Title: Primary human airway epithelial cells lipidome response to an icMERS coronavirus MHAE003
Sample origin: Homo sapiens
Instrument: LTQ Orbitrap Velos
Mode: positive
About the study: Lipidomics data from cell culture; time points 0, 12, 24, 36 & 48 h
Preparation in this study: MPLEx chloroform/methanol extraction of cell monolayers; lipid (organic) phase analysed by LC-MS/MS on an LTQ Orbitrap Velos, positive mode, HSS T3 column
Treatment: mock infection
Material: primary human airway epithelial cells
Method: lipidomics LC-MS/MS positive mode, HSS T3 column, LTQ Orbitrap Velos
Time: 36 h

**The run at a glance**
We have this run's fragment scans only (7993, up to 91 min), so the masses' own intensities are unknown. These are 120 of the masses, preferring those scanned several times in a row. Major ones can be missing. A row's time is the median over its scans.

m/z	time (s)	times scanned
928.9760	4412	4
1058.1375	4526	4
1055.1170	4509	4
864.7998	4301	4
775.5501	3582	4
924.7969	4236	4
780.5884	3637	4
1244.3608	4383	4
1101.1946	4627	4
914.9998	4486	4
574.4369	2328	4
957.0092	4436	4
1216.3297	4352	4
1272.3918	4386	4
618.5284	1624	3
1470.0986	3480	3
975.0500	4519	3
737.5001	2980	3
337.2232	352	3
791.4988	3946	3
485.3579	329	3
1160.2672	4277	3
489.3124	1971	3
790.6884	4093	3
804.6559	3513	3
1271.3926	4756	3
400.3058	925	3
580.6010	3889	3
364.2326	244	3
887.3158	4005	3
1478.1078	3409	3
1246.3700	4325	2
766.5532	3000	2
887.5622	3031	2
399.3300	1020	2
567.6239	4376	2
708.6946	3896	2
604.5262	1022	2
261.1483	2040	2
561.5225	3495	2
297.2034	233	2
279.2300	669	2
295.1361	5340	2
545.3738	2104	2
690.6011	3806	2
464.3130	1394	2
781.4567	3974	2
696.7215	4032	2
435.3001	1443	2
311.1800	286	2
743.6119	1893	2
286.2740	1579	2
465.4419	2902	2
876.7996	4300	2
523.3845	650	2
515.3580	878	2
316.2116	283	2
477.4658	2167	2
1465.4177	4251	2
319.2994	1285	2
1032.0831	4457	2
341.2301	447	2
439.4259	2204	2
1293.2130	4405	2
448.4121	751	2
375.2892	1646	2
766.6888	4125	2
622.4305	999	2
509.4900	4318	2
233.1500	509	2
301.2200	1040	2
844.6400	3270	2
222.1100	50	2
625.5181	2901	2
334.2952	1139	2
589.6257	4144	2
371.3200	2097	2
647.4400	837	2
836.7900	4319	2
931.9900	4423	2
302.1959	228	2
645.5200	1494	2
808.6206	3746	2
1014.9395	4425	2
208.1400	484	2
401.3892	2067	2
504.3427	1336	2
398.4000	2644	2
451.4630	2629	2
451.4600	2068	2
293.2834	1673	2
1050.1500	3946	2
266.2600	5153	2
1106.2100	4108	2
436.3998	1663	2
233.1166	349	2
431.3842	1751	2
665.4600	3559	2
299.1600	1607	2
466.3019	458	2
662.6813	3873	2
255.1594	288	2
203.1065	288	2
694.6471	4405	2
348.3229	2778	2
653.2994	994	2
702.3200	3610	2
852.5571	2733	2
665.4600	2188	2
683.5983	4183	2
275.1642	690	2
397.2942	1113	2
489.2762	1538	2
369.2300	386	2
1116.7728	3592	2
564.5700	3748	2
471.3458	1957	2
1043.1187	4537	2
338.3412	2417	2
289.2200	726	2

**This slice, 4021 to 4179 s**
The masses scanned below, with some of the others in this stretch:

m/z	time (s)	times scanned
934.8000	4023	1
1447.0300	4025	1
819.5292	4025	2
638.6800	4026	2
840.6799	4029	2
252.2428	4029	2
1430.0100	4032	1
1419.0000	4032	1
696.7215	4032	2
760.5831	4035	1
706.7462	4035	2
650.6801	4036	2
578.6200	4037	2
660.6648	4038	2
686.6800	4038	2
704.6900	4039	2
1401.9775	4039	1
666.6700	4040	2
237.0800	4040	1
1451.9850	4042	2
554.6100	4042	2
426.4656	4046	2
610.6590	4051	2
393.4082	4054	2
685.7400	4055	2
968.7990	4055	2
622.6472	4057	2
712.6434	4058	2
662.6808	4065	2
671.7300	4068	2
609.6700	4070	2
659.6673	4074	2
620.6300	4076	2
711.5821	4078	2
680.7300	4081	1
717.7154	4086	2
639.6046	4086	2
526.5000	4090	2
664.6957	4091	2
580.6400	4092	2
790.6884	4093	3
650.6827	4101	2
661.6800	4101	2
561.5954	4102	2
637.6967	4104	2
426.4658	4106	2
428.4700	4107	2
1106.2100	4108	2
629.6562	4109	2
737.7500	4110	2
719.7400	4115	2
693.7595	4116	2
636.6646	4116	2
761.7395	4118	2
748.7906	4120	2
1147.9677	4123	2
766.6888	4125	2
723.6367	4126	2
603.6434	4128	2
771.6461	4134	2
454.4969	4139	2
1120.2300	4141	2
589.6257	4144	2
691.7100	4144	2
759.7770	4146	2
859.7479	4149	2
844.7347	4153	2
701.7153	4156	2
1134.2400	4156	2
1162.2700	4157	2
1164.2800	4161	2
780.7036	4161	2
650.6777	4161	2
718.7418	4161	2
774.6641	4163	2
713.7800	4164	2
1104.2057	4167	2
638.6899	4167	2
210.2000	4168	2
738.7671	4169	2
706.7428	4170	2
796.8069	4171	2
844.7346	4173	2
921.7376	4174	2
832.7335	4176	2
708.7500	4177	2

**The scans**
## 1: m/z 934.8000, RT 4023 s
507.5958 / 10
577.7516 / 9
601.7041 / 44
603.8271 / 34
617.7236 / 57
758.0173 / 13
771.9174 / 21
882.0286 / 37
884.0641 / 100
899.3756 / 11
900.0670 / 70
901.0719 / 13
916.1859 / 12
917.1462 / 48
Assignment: Best ion formula, uncertain: C57H108NO8+. A better scan would help confirm this. Much of the strong signal is not assigned to this ion.

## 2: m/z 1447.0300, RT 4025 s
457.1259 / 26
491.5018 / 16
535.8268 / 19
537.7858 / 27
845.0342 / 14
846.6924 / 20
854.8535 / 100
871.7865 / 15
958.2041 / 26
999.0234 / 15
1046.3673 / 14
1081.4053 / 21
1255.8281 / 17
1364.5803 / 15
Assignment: Best ion formula, uncertain: C79H150NO17P2+. This ion alone may not settle the call. Much of the strong signal is not assigned to this ion.

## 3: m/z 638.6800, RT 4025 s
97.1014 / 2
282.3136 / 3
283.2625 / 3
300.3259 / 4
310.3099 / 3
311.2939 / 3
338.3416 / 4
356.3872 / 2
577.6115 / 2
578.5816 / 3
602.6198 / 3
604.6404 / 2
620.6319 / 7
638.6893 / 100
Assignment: Small ions: 97.1014 C7H13+.

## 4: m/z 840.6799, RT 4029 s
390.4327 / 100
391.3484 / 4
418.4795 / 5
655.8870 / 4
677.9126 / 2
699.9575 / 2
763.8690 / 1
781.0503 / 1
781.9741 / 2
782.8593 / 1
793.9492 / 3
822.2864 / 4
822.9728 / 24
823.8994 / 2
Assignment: Best ion formula, uncertain: C49H95NO7P+. Much of the strong signal is not assigned to this ion.

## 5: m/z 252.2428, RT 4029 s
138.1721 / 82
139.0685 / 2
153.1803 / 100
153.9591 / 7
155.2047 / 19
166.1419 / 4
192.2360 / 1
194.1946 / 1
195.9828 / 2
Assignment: Ion formula C15H30N3+; adduct and structure open. A better scan would help confirm this. Much of the strong signal is not assigned to this ion.

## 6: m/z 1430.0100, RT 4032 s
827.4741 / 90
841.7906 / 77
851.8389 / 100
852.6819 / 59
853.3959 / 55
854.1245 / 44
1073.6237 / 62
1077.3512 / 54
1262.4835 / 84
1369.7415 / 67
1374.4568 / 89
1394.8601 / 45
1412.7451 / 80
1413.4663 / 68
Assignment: Best ion formula, uncertain: C79H147O17P2+. This ion alone may not settle the call. Much of the strong signal is not assigned to this ion.

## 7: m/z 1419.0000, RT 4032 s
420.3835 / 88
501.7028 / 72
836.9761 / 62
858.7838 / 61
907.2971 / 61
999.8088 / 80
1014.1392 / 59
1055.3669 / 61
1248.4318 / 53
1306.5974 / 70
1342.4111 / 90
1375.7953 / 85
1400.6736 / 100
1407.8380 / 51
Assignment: Best ion formula, uncertain: C77H146NO17P2+. A better scan would help confirm this. Much of the strong signal is not assigned to this ion.

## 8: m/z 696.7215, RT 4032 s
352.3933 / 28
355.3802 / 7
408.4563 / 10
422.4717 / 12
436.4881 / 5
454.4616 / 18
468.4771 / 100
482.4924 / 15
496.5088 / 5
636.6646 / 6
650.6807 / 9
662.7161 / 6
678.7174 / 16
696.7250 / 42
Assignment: Formula candidates: C45H94NO3+ 0.46.

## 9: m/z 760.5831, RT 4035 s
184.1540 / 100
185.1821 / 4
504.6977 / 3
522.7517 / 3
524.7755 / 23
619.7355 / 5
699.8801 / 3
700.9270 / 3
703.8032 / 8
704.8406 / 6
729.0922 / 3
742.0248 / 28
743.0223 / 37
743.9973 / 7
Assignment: Best ion formula, uncertain: C42H83NO8P+. A better scan would help confirm this. Much of the strong signal is not assigned to this ion.

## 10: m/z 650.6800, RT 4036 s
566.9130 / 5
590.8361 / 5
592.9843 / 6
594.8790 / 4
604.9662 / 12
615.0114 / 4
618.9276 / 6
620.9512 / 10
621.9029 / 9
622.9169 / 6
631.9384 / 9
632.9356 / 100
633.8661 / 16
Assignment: Best ion formula, uncertain: C43H88NO2+. A better scan would help confirm this.

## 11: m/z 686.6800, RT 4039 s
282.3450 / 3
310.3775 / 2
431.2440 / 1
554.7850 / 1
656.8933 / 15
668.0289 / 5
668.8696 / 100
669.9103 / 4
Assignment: Ion formula C46H88NO2+; adduct and structure open. A better scan would help confirm this. Much of the strong signal is not assigned to this ion.

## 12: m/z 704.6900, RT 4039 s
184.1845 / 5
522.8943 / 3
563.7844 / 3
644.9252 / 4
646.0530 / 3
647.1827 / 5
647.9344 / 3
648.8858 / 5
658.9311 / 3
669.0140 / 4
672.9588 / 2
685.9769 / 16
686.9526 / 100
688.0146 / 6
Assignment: Best ion formula, uncertain: C46H90NO3+. This ion alone may not settle the call.

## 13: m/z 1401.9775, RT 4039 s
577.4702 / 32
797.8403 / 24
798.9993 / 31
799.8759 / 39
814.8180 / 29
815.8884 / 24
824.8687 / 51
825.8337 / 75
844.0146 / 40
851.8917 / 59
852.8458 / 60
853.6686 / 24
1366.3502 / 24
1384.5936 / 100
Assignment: Best ion formula, uncertain: C77H143O17P2+. This ion alone may not settle the call. Much of the strong signal is not assigned to this ion.

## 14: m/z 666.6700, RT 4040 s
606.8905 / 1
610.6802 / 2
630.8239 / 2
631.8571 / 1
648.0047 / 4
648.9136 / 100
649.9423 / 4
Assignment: Ion formula C43H88NO3+; adduct and structure open. A better scan would help confirm this. Much of the strong signal is not assigned to this ion.

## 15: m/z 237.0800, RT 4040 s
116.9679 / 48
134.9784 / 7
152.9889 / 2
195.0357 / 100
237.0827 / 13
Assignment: Reads as inorganic or metal-containing ion.

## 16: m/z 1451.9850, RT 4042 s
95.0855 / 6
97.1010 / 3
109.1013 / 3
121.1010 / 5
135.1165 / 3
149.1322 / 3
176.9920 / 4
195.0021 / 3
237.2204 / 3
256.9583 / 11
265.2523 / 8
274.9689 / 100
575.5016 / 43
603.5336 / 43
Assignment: Ion C79H146NaO17P2+, likely [M+Na]+ of C79H146O17P2; structure open.
Peaks:
- 95.0855: C7H11+
- 121.1010: C9H13+
- 256.9583: C3H8NaO8P2+

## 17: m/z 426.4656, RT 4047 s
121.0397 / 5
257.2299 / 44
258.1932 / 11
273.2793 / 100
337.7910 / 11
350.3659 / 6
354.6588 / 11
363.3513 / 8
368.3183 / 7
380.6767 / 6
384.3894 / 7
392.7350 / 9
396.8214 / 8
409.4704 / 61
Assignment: Ion formula C28H60NO+; adduct and structure open. A better scan would help confirm this. Much of the strong signal is not assigned to this ion.

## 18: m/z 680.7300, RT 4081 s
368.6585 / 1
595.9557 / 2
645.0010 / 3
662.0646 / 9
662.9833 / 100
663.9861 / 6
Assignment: Reads as inorganic or metal-containing ion.

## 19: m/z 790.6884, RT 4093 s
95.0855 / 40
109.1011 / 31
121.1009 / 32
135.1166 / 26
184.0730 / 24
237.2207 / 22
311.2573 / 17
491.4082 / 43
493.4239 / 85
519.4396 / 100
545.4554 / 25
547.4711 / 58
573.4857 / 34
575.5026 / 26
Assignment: Level 3: TG 46:3 | C49H88O6 | [M+NH4]+. Only the total of carbons and double bonds is known.
Peaks:
- 95.0855: C7H11+
- 109.1011: C8H13+
- 121.1009: C9H13+
- 135.1166: C10H15+
- 237.2207: C16H29O+
- 311.2573: C19H35O3+
- 491.4082: C31H55O4+
- 493.4239: C31H57O4+
- 519.4396: C33H59O4+
- 545.4554: C35H61O4+
- 547.4711: C35H63O4+
- 573.4857: C37H65O4+
- 575.5026: C37H67O4+

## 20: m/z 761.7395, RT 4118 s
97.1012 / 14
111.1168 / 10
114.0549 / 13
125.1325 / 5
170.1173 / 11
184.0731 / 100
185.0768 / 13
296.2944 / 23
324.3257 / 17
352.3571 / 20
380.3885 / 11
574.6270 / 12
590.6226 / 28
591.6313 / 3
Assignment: Small ions: 125.1325 C9H17+, 114.0549 C5H8NO2+, 111.1168 C8H15+, 97.1012 C7H13+.

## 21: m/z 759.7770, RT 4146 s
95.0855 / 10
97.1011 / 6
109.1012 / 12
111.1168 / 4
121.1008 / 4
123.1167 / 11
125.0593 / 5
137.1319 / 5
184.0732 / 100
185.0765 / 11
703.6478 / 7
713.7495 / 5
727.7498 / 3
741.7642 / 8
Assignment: Small ions: 123.1167 C9H15+, 109.1012 C8H13+, 97.1011 C7H13+, 95.0855 C7H11+.

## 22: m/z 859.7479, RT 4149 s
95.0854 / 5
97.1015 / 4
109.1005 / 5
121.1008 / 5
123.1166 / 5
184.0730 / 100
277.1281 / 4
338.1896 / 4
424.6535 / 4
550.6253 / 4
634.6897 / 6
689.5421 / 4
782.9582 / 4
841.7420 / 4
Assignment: Small ions: 123.1166 C9H15+, 95.0854 C7H11+.

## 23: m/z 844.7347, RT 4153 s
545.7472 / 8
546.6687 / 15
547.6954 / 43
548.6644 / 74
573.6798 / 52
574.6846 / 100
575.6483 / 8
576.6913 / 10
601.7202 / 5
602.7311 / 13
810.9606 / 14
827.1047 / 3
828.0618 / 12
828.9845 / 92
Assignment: Best ion formula, uncertain: C53H98NO6+.

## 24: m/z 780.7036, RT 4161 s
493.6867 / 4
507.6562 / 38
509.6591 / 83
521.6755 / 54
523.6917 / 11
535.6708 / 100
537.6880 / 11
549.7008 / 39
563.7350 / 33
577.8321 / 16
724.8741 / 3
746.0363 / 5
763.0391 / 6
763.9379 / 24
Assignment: Ion formula C48H94NO6+; adduct and structure open. A better scan would help confirm this.

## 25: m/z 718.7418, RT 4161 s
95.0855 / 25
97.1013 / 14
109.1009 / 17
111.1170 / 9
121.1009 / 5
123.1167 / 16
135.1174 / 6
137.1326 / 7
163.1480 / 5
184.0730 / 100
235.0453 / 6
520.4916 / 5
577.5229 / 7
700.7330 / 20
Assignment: Precursor loses H2O to 700.7330. Small ions: 137.1326 C10H17+, 135.1174 C10H15+, 123.1167 C9H15+, 111.1170 C8H15+, 109.1009 C8H13+, 97.1013 C7H13+, 95.0855 C7H11+.

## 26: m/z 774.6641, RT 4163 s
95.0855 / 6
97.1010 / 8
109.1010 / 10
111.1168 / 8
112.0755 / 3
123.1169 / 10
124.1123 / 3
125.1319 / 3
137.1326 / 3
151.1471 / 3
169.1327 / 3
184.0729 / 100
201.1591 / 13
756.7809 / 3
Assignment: Small ions: 123.1169 C9H15+, 111.1168 C8H15+, 109.1010 C8H13+, 97.1010 C7H13+, 95.0855 C7H11+.

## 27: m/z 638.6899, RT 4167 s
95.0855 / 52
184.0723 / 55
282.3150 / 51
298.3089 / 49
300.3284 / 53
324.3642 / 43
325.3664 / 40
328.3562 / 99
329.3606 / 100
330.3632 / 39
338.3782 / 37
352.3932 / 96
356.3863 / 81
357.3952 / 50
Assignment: Small ions: 95.0855 C7H11+.

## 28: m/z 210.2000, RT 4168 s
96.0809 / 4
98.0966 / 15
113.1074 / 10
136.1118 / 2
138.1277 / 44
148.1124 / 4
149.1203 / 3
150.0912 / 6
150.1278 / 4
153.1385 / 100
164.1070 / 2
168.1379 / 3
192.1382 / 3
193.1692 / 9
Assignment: Not annotated.

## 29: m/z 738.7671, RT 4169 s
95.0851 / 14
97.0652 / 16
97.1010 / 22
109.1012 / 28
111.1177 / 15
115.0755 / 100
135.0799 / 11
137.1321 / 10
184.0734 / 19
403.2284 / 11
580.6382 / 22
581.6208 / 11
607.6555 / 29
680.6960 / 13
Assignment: Best ion formula, uncertain: C48H100NO3+.
Peaks:
- 95.0851: C7H11+
- 97.0652: C6H9O+
- 97.1010: C7H13+
- 109.1012: C8H13+
- 111.1177: C8H15+
- 115.0755: C6H11O2+
- 137.1321: C10H17+
- 580.6382: C39H82NO+
- 581.6208: C39H81O2+
- 680.6960: C44H90NO3+

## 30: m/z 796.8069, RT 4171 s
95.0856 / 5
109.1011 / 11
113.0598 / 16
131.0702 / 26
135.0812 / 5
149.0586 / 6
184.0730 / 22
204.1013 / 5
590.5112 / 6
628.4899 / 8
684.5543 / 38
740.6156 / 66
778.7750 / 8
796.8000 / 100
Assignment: Small ions: 135.0812 C9H11O+, 109.1011 C8H13+, 95.0856 C7H11+.

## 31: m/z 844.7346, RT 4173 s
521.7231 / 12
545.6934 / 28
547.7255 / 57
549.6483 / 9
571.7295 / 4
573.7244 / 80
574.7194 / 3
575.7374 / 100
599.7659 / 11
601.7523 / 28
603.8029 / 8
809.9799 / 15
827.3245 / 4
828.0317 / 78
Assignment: Ion formula C53H98NO6+; adduct and structure open. A better scan would help confirm this.

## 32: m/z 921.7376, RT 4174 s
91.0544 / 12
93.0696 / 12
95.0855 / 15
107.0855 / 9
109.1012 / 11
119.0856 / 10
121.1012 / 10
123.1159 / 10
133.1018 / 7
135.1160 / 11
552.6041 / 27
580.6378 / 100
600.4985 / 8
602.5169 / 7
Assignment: Small ions: 133.1018 C10H13+, 121.1012 C9H13+, 119.0856 C9H11+, 109.1012 C8H13+, 107.0855 C8H11+, 95.0855 C7H11+, 93.0696 C7H9+, 91.0544 C7H7+.

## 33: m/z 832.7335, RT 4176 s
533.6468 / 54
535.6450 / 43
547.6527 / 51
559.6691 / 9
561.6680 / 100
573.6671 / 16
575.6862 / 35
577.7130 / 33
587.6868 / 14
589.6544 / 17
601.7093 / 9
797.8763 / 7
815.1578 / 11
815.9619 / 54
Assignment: Ion formula C52H98NO6+; adduct and structure open. A better scan would help confirm this.

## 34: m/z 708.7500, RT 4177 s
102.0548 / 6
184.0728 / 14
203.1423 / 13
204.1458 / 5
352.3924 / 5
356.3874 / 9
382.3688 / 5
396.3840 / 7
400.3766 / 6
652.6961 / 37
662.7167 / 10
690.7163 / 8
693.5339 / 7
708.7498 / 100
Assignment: Small ions: 102.0548 C4H8NO2+.

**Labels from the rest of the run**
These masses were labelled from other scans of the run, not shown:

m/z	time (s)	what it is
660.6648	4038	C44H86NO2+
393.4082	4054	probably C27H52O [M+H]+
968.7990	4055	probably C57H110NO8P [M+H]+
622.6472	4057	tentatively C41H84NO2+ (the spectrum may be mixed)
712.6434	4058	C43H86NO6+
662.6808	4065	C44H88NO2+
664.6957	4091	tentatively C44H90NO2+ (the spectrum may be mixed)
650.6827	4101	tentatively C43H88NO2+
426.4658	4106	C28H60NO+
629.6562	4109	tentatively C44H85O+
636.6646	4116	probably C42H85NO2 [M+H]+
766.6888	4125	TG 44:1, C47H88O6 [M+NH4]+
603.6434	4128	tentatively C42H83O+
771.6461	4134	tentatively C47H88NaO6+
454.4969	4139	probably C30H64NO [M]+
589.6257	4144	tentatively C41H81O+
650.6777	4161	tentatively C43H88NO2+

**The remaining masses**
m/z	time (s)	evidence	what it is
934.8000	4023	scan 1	tentatively C57H108NO8+ (the spectrum may be mixed)
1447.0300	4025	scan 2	tentatively C79H150NO17P2+ (the spectrum may be mixed)
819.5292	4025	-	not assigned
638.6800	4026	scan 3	not assigned
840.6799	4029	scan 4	tentatively C49H95NO7P+ (the spectrum may be mixed)
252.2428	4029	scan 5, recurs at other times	probably C15H30N3+ (the spectrum may be mixed) (perhaps background, or a peak's tail)
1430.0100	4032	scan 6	tentatively C79H147O17P2+ (the spectrum may be mixed)
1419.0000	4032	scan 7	tentatively C77H146NO17P2+ (the spectrum may be mixed)
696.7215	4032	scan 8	not assigned
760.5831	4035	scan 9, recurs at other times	tentatively C42H83NO8P+ (the spectrum may be mixed) (perhaps background, or a peak's tail)
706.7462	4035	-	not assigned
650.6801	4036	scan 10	tentatively C43H88NO2+
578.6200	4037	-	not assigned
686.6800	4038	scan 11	probably C46H88NO2+ (the spectrum may be mixed)
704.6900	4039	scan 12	tentatively C46H90NO3+
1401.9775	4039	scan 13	tentatively C77H143O17P2+ (the spectrum may be mixed)
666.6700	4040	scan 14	probably C43H88NO3+ (the spectrum may be mixed)
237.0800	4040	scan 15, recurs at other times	probably an inorganic or metal-containing ion (perhaps background, or a peak's tail)
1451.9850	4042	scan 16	probably C79H146O17P2 [M+Na]+
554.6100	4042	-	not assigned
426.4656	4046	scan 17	probably C28H60NO+ (the spectrum may be mixed)
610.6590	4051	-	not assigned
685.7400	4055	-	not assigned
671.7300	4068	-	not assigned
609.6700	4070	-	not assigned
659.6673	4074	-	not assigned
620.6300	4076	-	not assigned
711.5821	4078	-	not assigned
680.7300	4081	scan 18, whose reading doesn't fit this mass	not assigned
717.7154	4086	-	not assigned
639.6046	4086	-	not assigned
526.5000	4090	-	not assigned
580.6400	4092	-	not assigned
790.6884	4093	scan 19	TG 46:3, C49H88O6 [M+NH4]+
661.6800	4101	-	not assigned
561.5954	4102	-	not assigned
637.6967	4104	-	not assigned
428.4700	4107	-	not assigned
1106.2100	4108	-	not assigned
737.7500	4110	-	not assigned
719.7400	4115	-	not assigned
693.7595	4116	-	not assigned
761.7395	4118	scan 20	not assigned
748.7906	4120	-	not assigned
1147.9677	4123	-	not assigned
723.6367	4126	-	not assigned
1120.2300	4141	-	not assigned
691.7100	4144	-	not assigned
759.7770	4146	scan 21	not assigned
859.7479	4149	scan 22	not assigned
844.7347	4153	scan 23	tentatively C53H98NO6+
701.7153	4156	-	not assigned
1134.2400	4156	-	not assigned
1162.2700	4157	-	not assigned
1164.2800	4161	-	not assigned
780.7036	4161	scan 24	probably C48H94NO6+
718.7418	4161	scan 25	not assigned
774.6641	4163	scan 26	not assigned
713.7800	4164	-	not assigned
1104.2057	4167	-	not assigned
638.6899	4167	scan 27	not assigned
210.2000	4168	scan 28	not assigned
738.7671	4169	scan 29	tentatively C48H100NO3+
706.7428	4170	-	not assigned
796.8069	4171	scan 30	not assigned
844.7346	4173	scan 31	probably C53H98NO6+
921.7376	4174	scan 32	not assigned
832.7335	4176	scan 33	probably C52H98NO6+
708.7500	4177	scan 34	not assigned